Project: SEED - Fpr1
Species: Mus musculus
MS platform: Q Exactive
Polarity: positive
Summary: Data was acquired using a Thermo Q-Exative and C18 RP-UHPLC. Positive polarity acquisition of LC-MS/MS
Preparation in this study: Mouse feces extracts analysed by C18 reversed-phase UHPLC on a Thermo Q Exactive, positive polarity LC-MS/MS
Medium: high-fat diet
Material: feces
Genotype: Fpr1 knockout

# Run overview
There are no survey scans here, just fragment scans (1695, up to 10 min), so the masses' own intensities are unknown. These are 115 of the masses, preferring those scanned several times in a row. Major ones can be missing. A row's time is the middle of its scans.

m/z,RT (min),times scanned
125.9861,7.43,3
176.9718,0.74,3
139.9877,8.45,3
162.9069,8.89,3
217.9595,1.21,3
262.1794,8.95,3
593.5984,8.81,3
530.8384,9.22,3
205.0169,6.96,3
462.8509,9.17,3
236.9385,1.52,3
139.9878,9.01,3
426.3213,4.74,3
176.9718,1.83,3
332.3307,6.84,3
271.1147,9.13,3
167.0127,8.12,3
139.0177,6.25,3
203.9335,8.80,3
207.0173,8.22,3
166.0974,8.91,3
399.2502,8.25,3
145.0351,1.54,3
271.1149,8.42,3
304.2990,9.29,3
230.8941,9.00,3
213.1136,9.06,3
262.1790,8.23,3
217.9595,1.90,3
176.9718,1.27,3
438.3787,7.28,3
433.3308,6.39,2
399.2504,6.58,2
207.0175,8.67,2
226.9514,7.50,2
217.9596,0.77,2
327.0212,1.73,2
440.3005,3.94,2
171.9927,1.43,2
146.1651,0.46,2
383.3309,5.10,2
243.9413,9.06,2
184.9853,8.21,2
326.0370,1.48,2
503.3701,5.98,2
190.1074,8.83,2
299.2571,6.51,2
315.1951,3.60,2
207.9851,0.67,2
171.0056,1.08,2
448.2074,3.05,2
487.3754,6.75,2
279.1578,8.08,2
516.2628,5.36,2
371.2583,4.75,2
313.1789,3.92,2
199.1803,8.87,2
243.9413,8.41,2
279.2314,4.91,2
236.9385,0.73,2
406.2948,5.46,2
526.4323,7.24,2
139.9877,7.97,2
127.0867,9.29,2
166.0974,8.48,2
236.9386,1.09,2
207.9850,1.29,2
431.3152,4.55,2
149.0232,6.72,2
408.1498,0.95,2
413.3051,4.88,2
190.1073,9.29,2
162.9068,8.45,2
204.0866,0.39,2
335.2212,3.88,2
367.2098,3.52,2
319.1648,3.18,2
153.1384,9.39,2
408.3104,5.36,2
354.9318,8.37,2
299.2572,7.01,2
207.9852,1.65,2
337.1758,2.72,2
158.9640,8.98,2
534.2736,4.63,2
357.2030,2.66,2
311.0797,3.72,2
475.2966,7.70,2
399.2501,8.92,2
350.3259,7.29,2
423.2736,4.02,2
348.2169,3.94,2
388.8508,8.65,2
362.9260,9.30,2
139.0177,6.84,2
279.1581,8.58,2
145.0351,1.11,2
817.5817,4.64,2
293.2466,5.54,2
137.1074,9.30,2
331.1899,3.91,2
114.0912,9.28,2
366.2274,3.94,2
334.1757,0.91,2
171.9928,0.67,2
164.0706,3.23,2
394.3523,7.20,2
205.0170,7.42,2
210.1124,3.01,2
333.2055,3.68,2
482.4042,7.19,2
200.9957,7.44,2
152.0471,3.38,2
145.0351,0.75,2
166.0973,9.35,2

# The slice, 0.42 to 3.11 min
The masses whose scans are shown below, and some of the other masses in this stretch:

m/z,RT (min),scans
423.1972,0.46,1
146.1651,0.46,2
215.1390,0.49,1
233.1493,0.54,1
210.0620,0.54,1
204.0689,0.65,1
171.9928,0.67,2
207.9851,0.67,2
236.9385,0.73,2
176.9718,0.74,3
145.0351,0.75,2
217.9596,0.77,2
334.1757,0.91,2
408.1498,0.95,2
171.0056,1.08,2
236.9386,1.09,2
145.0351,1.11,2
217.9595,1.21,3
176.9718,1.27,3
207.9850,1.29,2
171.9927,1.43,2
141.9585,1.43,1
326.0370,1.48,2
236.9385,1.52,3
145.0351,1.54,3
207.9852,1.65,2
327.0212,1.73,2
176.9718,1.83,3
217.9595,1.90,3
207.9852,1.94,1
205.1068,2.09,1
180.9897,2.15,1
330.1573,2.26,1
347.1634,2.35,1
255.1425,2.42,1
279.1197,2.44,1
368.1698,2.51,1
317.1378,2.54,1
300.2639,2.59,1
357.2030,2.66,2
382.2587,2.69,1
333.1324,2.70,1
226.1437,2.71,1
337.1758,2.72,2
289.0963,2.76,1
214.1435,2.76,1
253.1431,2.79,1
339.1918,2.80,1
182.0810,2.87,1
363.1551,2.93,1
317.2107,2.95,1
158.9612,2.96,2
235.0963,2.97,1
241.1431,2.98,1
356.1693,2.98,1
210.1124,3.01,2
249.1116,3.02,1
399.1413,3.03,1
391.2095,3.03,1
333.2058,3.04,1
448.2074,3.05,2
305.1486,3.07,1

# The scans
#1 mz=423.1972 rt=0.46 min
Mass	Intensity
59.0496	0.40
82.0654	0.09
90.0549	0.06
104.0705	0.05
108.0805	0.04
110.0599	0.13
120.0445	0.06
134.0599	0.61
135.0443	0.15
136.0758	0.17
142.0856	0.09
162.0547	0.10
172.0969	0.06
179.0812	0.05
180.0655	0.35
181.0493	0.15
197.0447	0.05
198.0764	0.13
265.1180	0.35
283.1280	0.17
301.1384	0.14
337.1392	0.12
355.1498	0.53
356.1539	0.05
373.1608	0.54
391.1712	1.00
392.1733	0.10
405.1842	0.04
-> Precursor loses CH4O to 391.1712. Tentative formulas, best first: C17H31N2O10+, score 0.81. Top candidate: [M+H]+ of C17H30N2O10. Assuming C17H31N2O10+: assigned ions: 391.1712 C16H27N2O9+, 373.1608 C16H25N2O8+, 355.1498 C16H23N2O7+, 337.1392 C16H21N2O6+, 301.1384 C13H21N2O6+, 198.0764 C9H12NO4+, 197.0447 C9H9O5+, 181.0493 C9H9O4+, 180.0655 C9H10NO3+, 179.0812 C9H11N2O2+, 172.0969 C8H14NO3+, 162.0547 C9H8NO2+, 142.0856 C7H12NO2+, 136.0758 C8H10NO+, 135.0443 C8H7O2+, 134.0599 C8H8NO+, 120.0445 C7H6NO+, 110.0599 C6H8NO+, 108.0805 C7H10N+, 104.0705 C4H10NO2+, 90.0549 C3H8NO2+, 82.0654 C5H8N+, 59.0496 C3H7O+. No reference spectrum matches.

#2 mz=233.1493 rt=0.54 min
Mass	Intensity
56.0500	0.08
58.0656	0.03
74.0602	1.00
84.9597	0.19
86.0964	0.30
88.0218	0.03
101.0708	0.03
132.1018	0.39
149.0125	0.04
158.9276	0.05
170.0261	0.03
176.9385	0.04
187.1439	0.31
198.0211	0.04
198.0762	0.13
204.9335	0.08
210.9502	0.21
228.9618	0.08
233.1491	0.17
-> C10H21N2O4+; most likely C10H20N2O4 as [M+H]+. No structure assigned. Estimated probability 0.98.
Annotated peaks: 233.1491 C10H21N2O4+ (precursor); 187.1439 C9H19N2O2+ (loss of CH2O2); 132.1018 C6H14NO2+; 86.0964 C5H12N+; 74.0602 C3H8NO+; 56.0500 C3H6N+
Chance of each structure for C10H20N2O4 [M+H]+: Threonylleucine, CC(C)CC(NC(=O)C(N)C(C)O)C(=O)O, p=0.17; Thr-Ile, CCC(C)C(NC(=O)C(N)C(C)O)C(=O)O, p=0.08; not listed, p=0.75

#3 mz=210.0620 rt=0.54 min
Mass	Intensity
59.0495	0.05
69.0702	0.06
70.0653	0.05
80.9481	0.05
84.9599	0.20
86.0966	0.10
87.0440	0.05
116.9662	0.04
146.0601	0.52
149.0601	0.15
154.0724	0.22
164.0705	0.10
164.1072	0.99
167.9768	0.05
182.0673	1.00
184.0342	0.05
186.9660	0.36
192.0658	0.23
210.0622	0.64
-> Tentative composition C7H8N5O3+. Another ion of the same compound would help confirm this.

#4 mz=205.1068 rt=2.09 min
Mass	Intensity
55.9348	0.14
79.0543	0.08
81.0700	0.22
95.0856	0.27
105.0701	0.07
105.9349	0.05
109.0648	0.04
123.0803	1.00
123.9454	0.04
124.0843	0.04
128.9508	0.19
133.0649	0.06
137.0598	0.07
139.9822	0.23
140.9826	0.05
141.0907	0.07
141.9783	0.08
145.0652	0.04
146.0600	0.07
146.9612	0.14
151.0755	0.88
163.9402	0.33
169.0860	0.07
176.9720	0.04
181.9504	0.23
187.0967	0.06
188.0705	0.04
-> C9H17O5+; most likely C9H16O5 as [M+H]+. No structure assigned. Estimated probability 0.99.
Annotated peaks: 187.0967 C9H15O4+ (loss of H2O); 169.0860 C9H13O3+ (loss of 2 H2O); 151.0755 C9H11O2+ (loss of 3 H2O); 141.0907 C8H13O2+ (loss of CH2O2 + H2O); 137.0598 C8H9O2+; 133.0649 C9H9O+; 123.0803 C8H11O+; 109.0648 C7H9O+; 105.0701 C8H9+; 95.0856 C7H11+; 81.0700 C6H9+; 79.0543 C6H7+
Chance of each structure for C9H16O5 [M+H]+: 4-hydroxynonanedioic acid, O=C(O)CCCCC(O)CCC(=O)O, p=0.07; 3-hydroxynonanedioic acid, O=C(O)CCCCCC(O)CC(=O)O (in silico), p=0.04; not listed, p=0.89

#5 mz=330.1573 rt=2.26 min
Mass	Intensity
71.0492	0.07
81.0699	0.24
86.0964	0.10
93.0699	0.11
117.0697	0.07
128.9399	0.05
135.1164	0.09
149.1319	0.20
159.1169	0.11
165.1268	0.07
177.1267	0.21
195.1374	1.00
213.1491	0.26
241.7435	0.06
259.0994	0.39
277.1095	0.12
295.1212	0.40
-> Precursor loses H2O + NH3 to 295.1212. Low-mass fragments fit 159.1169 C12H15+, 149.1319 C11H17+, 135.1164 C10H15+, 117.0697 C9H9+, 93.0699 C7H9+, 86.0964 C5H12N+, 81.0699 C6H9+, 71.0492 C4H7O+. Tentative formulas, best first: C14H25N3O4P+, score 0.15. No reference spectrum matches.

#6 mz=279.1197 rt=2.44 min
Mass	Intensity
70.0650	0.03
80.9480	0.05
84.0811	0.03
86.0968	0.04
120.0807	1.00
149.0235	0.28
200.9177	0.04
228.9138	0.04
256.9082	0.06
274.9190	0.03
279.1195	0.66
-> Low-mass fragments fit 120.0807 C8H10N+. Often a marker: 120.0807 (phenylalanine immonium); isomers are possible. No confident formula. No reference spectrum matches.

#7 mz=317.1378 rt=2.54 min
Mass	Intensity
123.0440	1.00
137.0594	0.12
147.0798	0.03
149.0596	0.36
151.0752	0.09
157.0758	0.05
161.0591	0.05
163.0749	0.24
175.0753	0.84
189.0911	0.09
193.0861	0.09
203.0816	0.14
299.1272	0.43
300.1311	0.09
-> Composition C18H21O5+; not identified further. Estimated probability 1.00.
Annotated peaks: 299.1272 C18H19O4+ (loss of H2O); 193.0861 C11H13O3+; 189.0911 C12H13O2+; 175.0753 C11H11O2+; 163.0749 C10H11O2+; 161.0591 C10H9O2+; 151.0752 C9H11O2+; 149.0596 C9H9O2+; 137.0594 C8H9O2+; 123.0440 C7H7O2+

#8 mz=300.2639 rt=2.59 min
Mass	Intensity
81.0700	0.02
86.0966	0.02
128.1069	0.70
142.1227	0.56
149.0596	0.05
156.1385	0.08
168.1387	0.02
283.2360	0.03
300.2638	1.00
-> Composition C16H34N3O2+; not identified further. Estimated probability 0.92.
Annotated peaks: 300.2638 C16H34N3O2+ (precursor); 156.1385 C9H18NO+; 149.0596 C9H9O2+; 142.1227 C8H16NO+; 128.1069 C7H14NO+

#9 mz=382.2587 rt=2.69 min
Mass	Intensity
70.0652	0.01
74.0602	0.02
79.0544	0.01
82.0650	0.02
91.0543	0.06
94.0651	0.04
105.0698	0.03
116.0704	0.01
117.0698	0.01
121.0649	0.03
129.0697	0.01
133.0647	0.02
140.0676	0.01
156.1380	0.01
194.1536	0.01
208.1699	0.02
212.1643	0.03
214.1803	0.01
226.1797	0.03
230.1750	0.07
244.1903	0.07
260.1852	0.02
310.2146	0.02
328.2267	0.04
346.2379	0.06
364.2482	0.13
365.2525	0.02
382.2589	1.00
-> C21H36NO5+; most likely C21H35NO5 as [M+H]+. No structure assigned. Estimated probability 0.98.
Annotated peaks: 382.2589 C21H36NO5+ (precursor); 364.2482 C21H34NO4+ (loss of H2O); 346.2379 C21H32NO3+ (loss of 2 H2O); 328.2267 C21H30NO2+ (loss of 3 H2O); 310.2146 C18H30O4+•; 260.1852 C13H26NO4+; 244.1903 C13H26NO3+; 230.1750 C12H24NO3+; 226.1797 C13H24NO2+; 214.1803 C12H24NO2+; 212.1643 C12H22NO2+; 208.1699 C13H22NO+; 194.1536 C12H20NO+; 156.1380 C9H18NO+; 133.0647 C9H9O+; 129.0697 C10H9+; 121.0649 C8H9O+; 117.0698 C9H9+; 116.0704 C5H10NO2+; 105.0698 C8H9+; 94.0651 C6H8N+; 91.0543 C7H7+; 82.0650 C5H8N+; 79.0544 C6H7+; 74.0602 C3H8NO+; 70.0652 C4H8N+

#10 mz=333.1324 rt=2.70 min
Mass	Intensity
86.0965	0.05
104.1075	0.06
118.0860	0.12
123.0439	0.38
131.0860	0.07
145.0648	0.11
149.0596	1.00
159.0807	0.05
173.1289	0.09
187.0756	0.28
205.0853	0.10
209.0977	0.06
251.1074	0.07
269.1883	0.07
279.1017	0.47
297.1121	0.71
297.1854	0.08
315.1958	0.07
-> Composition C18H21O6+; not identified further. Estimated probability 1.00.
Annotated peaks: 297.1121 C18H17O4+ (loss of 2 H2O); 279.1017 C18H15O3+ (loss of 3 H2O); 251.1074 C17H15O2+; 205.0853 C12H13O3+; 187.0756 C12H11O2+; 159.0807 C11H11O+; 149.0596 C9H9O2+; 145.0648 C10H9O+; 131.0860 C10H11+; 123.0439 C7H7O2+

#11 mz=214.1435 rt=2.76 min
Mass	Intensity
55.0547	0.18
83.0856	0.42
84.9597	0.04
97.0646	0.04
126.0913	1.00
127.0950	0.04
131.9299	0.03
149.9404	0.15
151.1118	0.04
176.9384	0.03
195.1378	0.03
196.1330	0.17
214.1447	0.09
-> Composition C11H20NO3+; not identified further. Estimated probability 1.00.
Annotated peaks: 214.1447 C11H20NO3+ (precursor); 196.1330 C11H18NO2+ (loss of H2O); 151.1118 C10H15O+ (loss of CH5NO2); 126.0913 C7H12NO+ (loss of C4H8O2); 83.0856 C6H11+; 55.0547 C4H7+

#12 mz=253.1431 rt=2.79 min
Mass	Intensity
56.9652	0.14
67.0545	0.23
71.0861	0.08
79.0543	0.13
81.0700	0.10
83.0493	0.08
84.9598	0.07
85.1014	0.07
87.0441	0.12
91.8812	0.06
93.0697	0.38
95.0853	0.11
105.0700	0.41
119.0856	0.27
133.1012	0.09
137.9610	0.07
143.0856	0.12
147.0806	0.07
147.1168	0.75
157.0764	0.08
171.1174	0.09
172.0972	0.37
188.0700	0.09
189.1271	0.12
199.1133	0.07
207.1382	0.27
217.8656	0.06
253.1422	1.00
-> C14H21O4+; most likely C14H20O4 as [M+H]+. No structure assigned. Estimated probability 0.93.
Annotated peaks: 253.1422 C14H21O4+ (precursor); 207.1382 C13H19O2+ (loss of CH2O2); 189.1271 C13H17O+ (loss of CH2O2 + H2O); 171.1174 C13H15+; 147.1168 C11H15+; 147.0806 C10H11O+; 143.0856 C11H11+; 133.1012 C10H13+; 119.0856 C9H11+; 105.0700 C8H9+; 95.0853 C7H11+; 93.0697 C7H9+; 87.0441 C4H7O2+; 85.1014 C6H13+; 83.0493 C5H7O+; 81.0700 C6H9+; 79.0543 C6H7+; 71.0861 C5H11+; 67.0545 C5H7+
Chance of each structure for C14H20O4 [M+H]+: 2-[3-(carboxymethyl)-1-adamantyl]acetic acid, O=C(O)CC12CC3CC(C1)CC(CC(=O)O)(C3)C2, p=0.18; O=C(O)CC1CC2CC1C1C(CC(=O)O)CCC21, p=0.05; 2-[1-(carboxymethyl)-2-adamantyl]acetic acid, O=C(O)CC1C2CC3CC(C2)CC1(CC(=O)O)C3, p=0.04; not listed, p=0.73

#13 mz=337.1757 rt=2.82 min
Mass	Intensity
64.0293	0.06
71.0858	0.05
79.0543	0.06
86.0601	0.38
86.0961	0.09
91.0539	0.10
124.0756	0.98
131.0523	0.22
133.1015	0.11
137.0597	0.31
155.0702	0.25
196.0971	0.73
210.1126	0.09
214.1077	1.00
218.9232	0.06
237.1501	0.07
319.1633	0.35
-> Tentative composition C17H25N2O5+. Estimated probability 0.53.
Annotated peaks: 214.1077 C10H16NO4+; 210.1126 C11H16NO3+; 196.0971 C10H14NO3+; 155.0702 C8H11O3+; 137.0597 C8H9O2+; 133.1015 C10H13+; 124.0756 C7H10NO+; 91.0539 C7H7+; 86.0961 C5H12N+; 86.0601 C4H8NO+; 79.0543 C6H7+; 71.0858 C5H11+

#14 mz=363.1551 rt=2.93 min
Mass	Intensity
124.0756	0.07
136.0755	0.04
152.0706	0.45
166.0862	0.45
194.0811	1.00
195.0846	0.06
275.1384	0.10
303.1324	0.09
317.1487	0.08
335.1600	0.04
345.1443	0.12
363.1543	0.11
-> Tentative composition C18H23N2O6+. Estimated probability 0.50.
Annotated peaks: 363.1543 C18H23N2O6+ (precursor); 345.1443 C18H21N2O5+ (loss of H2O); 317.1487 C17H21N2O4+ (loss of CH2O2); 275.1384 C15H19N2O3+ (loss of C3H4O3); 194.0811 C10H12NO3+; 166.0862 C9H12NO2+; 152.0706 C8H10NO2+; 136.0755 C8H10NO+; 124.0756 C7H10NO+

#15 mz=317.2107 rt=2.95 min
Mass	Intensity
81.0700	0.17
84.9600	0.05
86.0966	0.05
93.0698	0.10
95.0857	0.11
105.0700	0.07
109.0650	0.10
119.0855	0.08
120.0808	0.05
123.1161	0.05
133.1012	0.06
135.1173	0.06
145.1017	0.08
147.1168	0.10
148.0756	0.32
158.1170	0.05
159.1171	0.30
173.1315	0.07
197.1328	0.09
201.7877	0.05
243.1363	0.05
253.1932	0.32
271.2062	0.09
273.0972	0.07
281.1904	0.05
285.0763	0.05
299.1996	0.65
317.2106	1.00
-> Composition C20H29O3+; not identified further. Estimated probability 1.00.
Annotated peaks: 317.2106 C20H29O3+ (precursor); 299.1996 C20H27O2+ (loss of H2O); 281.1904 C20H25O+ (loss of 2 H2O); 271.2062 C19H27O+ (loss of CH2O2); 197.1328 C15H17+; 173.1315 C13H17+; 159.1171 C12H15+; 147.1168 C11H15+; 145.1017 C11H13+; 135.1173 C10H15+; 133.1012 C10H13+; 123.1161 C9H15+; 119.0855 C9H11+; 109.0650 C7H9O+; 105.0700 C8H9+; 95.0857 C7H11+; 93.0698 C7H9+; 81.0700 C6H9+

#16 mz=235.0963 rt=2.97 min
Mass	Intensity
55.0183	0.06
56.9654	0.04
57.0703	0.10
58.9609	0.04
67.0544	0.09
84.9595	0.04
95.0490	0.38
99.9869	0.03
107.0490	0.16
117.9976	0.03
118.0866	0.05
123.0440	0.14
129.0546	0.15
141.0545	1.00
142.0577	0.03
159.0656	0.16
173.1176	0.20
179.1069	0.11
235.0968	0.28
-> C13H15O4+; most likely C13H14O4 as [M+H]+. No structure assigned. Estimated probability 0.95.
Annotated peaks: 235.0968 C13H15O4+ (precursor); 179.1069 C11H15O2+ (loss of C2O2); 159.0656 C7H11O4+ (loss of C6H4); 141.0545 C7H9O3+ (loss of C6H6O); 129.0546 C6H9O3+; 123.0440 C7H7O2+; 107.0490 C7H7O+; 95.0490 C6H7O+; 67.0544 C5H7+; 57.0703 C4H9+; 55.0183 C3H3O+

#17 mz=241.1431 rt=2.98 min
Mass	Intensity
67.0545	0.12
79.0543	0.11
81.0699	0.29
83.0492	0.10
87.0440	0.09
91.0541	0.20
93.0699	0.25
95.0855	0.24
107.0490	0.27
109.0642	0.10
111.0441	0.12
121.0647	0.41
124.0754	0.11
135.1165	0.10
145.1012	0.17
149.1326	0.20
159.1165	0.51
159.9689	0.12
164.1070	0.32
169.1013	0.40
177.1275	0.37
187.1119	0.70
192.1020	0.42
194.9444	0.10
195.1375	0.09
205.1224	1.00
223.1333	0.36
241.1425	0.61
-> C13H21O4+; most likely C13H20O4 as [M+H]+. No structure assigned. Estimated probability 0.78.
Annotated peaks: 241.1425 C13H21O4+ (precursor); 223.1333 C13H19O3+ (loss of H2O); 205.1224 C13H17O2+ (loss of 2 H2O); 195.1375 C12H19O2+ (loss of CH2O2); 187.1119 C13H15O+ (loss of 3 H2O); 177.1275 C12H17O+ (loss of CH2O2 + H2O); 169.1013 C13H13+; 159.1165 C12H15+; 149.1326 C11H17+ (loss of C2H4O4); 145.1012 C11H13+; 135.1165 C10H15+; 121.0647 C8H9O+; 111.0441 C6H7O2+; 109.0642 C7H9O+; 107.0490 C7H7O+; 95.0855 C7H11+; 93.0699 C7H9+; 91.0541 C7H7+; 87.0440 C4H7O2+; 83.0492 C5H7O+; 81.0699 C6H9+; 79.0543 C6H7+; 67.0545 C5H7+

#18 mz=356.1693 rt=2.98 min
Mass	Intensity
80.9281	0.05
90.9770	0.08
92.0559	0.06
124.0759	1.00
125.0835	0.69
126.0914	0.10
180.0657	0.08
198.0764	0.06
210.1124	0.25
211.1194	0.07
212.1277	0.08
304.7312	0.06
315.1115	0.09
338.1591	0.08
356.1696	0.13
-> Composition C17H26NO7+; not identified further. Estimated probability 0.97.
Annotated peaks: 356.1696 C17H26NO7+ (precursor); 338.1591 C17H24NO6+ (loss of H2O); 212.1277 C11H18NO3+; 210.1124 C11H16NO3+; 198.0764 C9H12NO4+; 180.0657 C9H10NO3+; 126.0914 C7H12NO+; 124.0759 C7H10NO+

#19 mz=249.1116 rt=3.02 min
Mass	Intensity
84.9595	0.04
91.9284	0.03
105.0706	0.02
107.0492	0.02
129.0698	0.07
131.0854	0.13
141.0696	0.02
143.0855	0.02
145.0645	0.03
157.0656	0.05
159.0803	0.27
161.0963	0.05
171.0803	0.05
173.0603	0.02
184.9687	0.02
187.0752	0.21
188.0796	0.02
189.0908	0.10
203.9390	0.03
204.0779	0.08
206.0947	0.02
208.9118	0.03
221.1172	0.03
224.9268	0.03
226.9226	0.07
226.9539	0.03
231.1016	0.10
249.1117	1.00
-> Composition C14H17O4+; not identified further. Estimated probability 1.00.
Annotated peaks: 249.1117 C14H17O4+ (precursor); 231.1016 C14H15O3+ (loss of H2O); 221.1172 C13H17O3+ (loss of CO); 204.0779 C12H12O3+•; 189.0908 C12H13O2+ (loss of C2H4O2); 187.0752 C12H11O2+ (loss of C2H6O2); 173.0603 C11H9O2+ (loss of C3H8O2); 171.0803 C12H11O+ (loss of C2H6O3); 161.0963 C11H13O+ (loss of C3H4O3); 159.0803 C11H11O+ (loss of C3H6O3); 157.0656 C11H9O+ (loss of C3H8O3); 145.0645 C10H9O+; 143.0855 C11H11+; 141.0696 C11H9+; 131.0854 C10H11+; 129.0698 C10H9+; 107.0492 C7H7O+; 105.0706 C8H9+

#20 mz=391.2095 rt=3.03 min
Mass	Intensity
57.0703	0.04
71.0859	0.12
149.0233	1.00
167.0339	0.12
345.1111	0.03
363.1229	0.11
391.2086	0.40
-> C20H32NaO6+; most likely C20H32O6 as [M+Na]+. No structure assigned. Another ion of the same compound would help confirm this. Estimated probability 0.76.
Annotated peaks: 391.2086 C20H32NaO6+ (precursor); 167.0339 C8H7O4+; 149.0233 C8H5O3+; 71.0859 C5H11+; 57.0703 C4H9+

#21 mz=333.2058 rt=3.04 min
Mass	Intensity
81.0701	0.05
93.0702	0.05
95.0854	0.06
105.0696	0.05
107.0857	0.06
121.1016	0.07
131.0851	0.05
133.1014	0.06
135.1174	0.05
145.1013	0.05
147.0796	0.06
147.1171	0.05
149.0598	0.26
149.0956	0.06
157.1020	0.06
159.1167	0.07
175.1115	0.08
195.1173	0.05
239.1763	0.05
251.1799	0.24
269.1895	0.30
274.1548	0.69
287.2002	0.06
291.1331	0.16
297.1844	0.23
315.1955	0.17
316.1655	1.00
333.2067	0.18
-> Composition C20H29O4+; not identified further.

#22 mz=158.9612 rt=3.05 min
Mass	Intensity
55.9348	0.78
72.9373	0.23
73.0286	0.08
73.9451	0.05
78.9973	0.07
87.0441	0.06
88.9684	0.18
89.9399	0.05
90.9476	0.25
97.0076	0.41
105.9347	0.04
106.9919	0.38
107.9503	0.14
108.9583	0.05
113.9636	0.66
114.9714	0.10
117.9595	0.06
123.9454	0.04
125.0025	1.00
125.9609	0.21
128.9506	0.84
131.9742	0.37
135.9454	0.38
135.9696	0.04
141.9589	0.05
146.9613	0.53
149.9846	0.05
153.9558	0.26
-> Likely inorganic or metal-containing ion. Estimated probability 0.80.

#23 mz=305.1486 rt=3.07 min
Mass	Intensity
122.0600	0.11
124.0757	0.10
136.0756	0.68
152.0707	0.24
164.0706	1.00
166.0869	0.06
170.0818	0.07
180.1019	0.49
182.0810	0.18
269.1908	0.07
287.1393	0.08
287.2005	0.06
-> Composition C16H21N2O4+; not identified further. Estimated probability 1.00.
Annotated peaks: 287.1393 C16H19N2O3+ (loss of H2O); 182.0810 C9H12NO3+; 180.1019 C10H14NO2+; 170.0818 C8H12NO3+; 166.0869 C9H12NO2+; 164.0706 C9H10NO2+; 152.0707 C8H10NO2+; 136.0756 C8H10NO+; 124.0757 C7H10NO+; 122.0600 C7H8NO+

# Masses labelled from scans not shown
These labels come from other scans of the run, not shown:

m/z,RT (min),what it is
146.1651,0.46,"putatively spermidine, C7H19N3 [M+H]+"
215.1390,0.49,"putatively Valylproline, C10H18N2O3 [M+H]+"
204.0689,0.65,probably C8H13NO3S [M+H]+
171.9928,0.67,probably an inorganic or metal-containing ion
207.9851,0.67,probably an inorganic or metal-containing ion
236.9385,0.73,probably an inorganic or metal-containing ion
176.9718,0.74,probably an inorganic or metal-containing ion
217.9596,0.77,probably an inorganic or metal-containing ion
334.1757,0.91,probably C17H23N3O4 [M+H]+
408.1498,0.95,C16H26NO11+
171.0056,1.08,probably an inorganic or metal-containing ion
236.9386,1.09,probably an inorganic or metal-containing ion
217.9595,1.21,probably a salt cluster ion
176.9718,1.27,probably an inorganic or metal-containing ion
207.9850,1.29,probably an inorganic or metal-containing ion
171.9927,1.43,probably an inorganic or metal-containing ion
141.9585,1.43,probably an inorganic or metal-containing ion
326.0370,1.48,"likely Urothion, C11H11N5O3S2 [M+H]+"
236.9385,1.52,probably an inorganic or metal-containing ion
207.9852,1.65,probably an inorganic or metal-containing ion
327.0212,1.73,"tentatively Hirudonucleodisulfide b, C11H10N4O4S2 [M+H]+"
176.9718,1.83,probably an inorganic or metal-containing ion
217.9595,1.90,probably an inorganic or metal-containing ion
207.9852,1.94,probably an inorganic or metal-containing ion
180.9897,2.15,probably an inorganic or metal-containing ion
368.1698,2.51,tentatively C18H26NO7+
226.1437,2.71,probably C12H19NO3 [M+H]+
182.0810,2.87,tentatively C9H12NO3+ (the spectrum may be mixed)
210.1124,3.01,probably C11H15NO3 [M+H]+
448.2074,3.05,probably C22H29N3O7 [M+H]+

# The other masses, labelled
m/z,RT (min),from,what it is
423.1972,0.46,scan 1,no label
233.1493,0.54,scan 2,probably C10H20N2O4 [M+H]+
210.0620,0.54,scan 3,tentatively C7H8N5O3+
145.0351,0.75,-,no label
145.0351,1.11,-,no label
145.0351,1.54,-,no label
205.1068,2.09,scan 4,probably C9H16O5 [M+H]+
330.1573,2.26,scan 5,no label
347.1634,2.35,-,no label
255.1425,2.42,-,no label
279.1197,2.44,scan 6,no label
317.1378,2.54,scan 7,C18H21O5+
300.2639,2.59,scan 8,C16H34N3O2+
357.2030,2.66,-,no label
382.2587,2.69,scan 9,probably C21H35NO5 [M+H]+
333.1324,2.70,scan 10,C18H21O6+
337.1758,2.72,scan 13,tentatively C17H25N2O5+
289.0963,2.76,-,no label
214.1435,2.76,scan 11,C11H20NO3+
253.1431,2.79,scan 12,probably C14H20O4 [M+H]+
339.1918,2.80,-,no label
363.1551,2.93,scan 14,tentatively C18H23N2O6+
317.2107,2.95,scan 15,C20H29O3+
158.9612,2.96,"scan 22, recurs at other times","probably an inorganic or metal-containing ion (perhaps background, or a peak's tail)"
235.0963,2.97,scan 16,probably C13H14O4 [M+H]+
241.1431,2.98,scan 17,probably C13H20O4 [M+H]+
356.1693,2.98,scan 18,C17H26NO7+
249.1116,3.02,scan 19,C14H17O4+
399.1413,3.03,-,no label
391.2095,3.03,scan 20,probably C20H32O6 [M+Na]+
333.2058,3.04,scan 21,probably C20H29O4+
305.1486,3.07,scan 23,C16H21N2O4+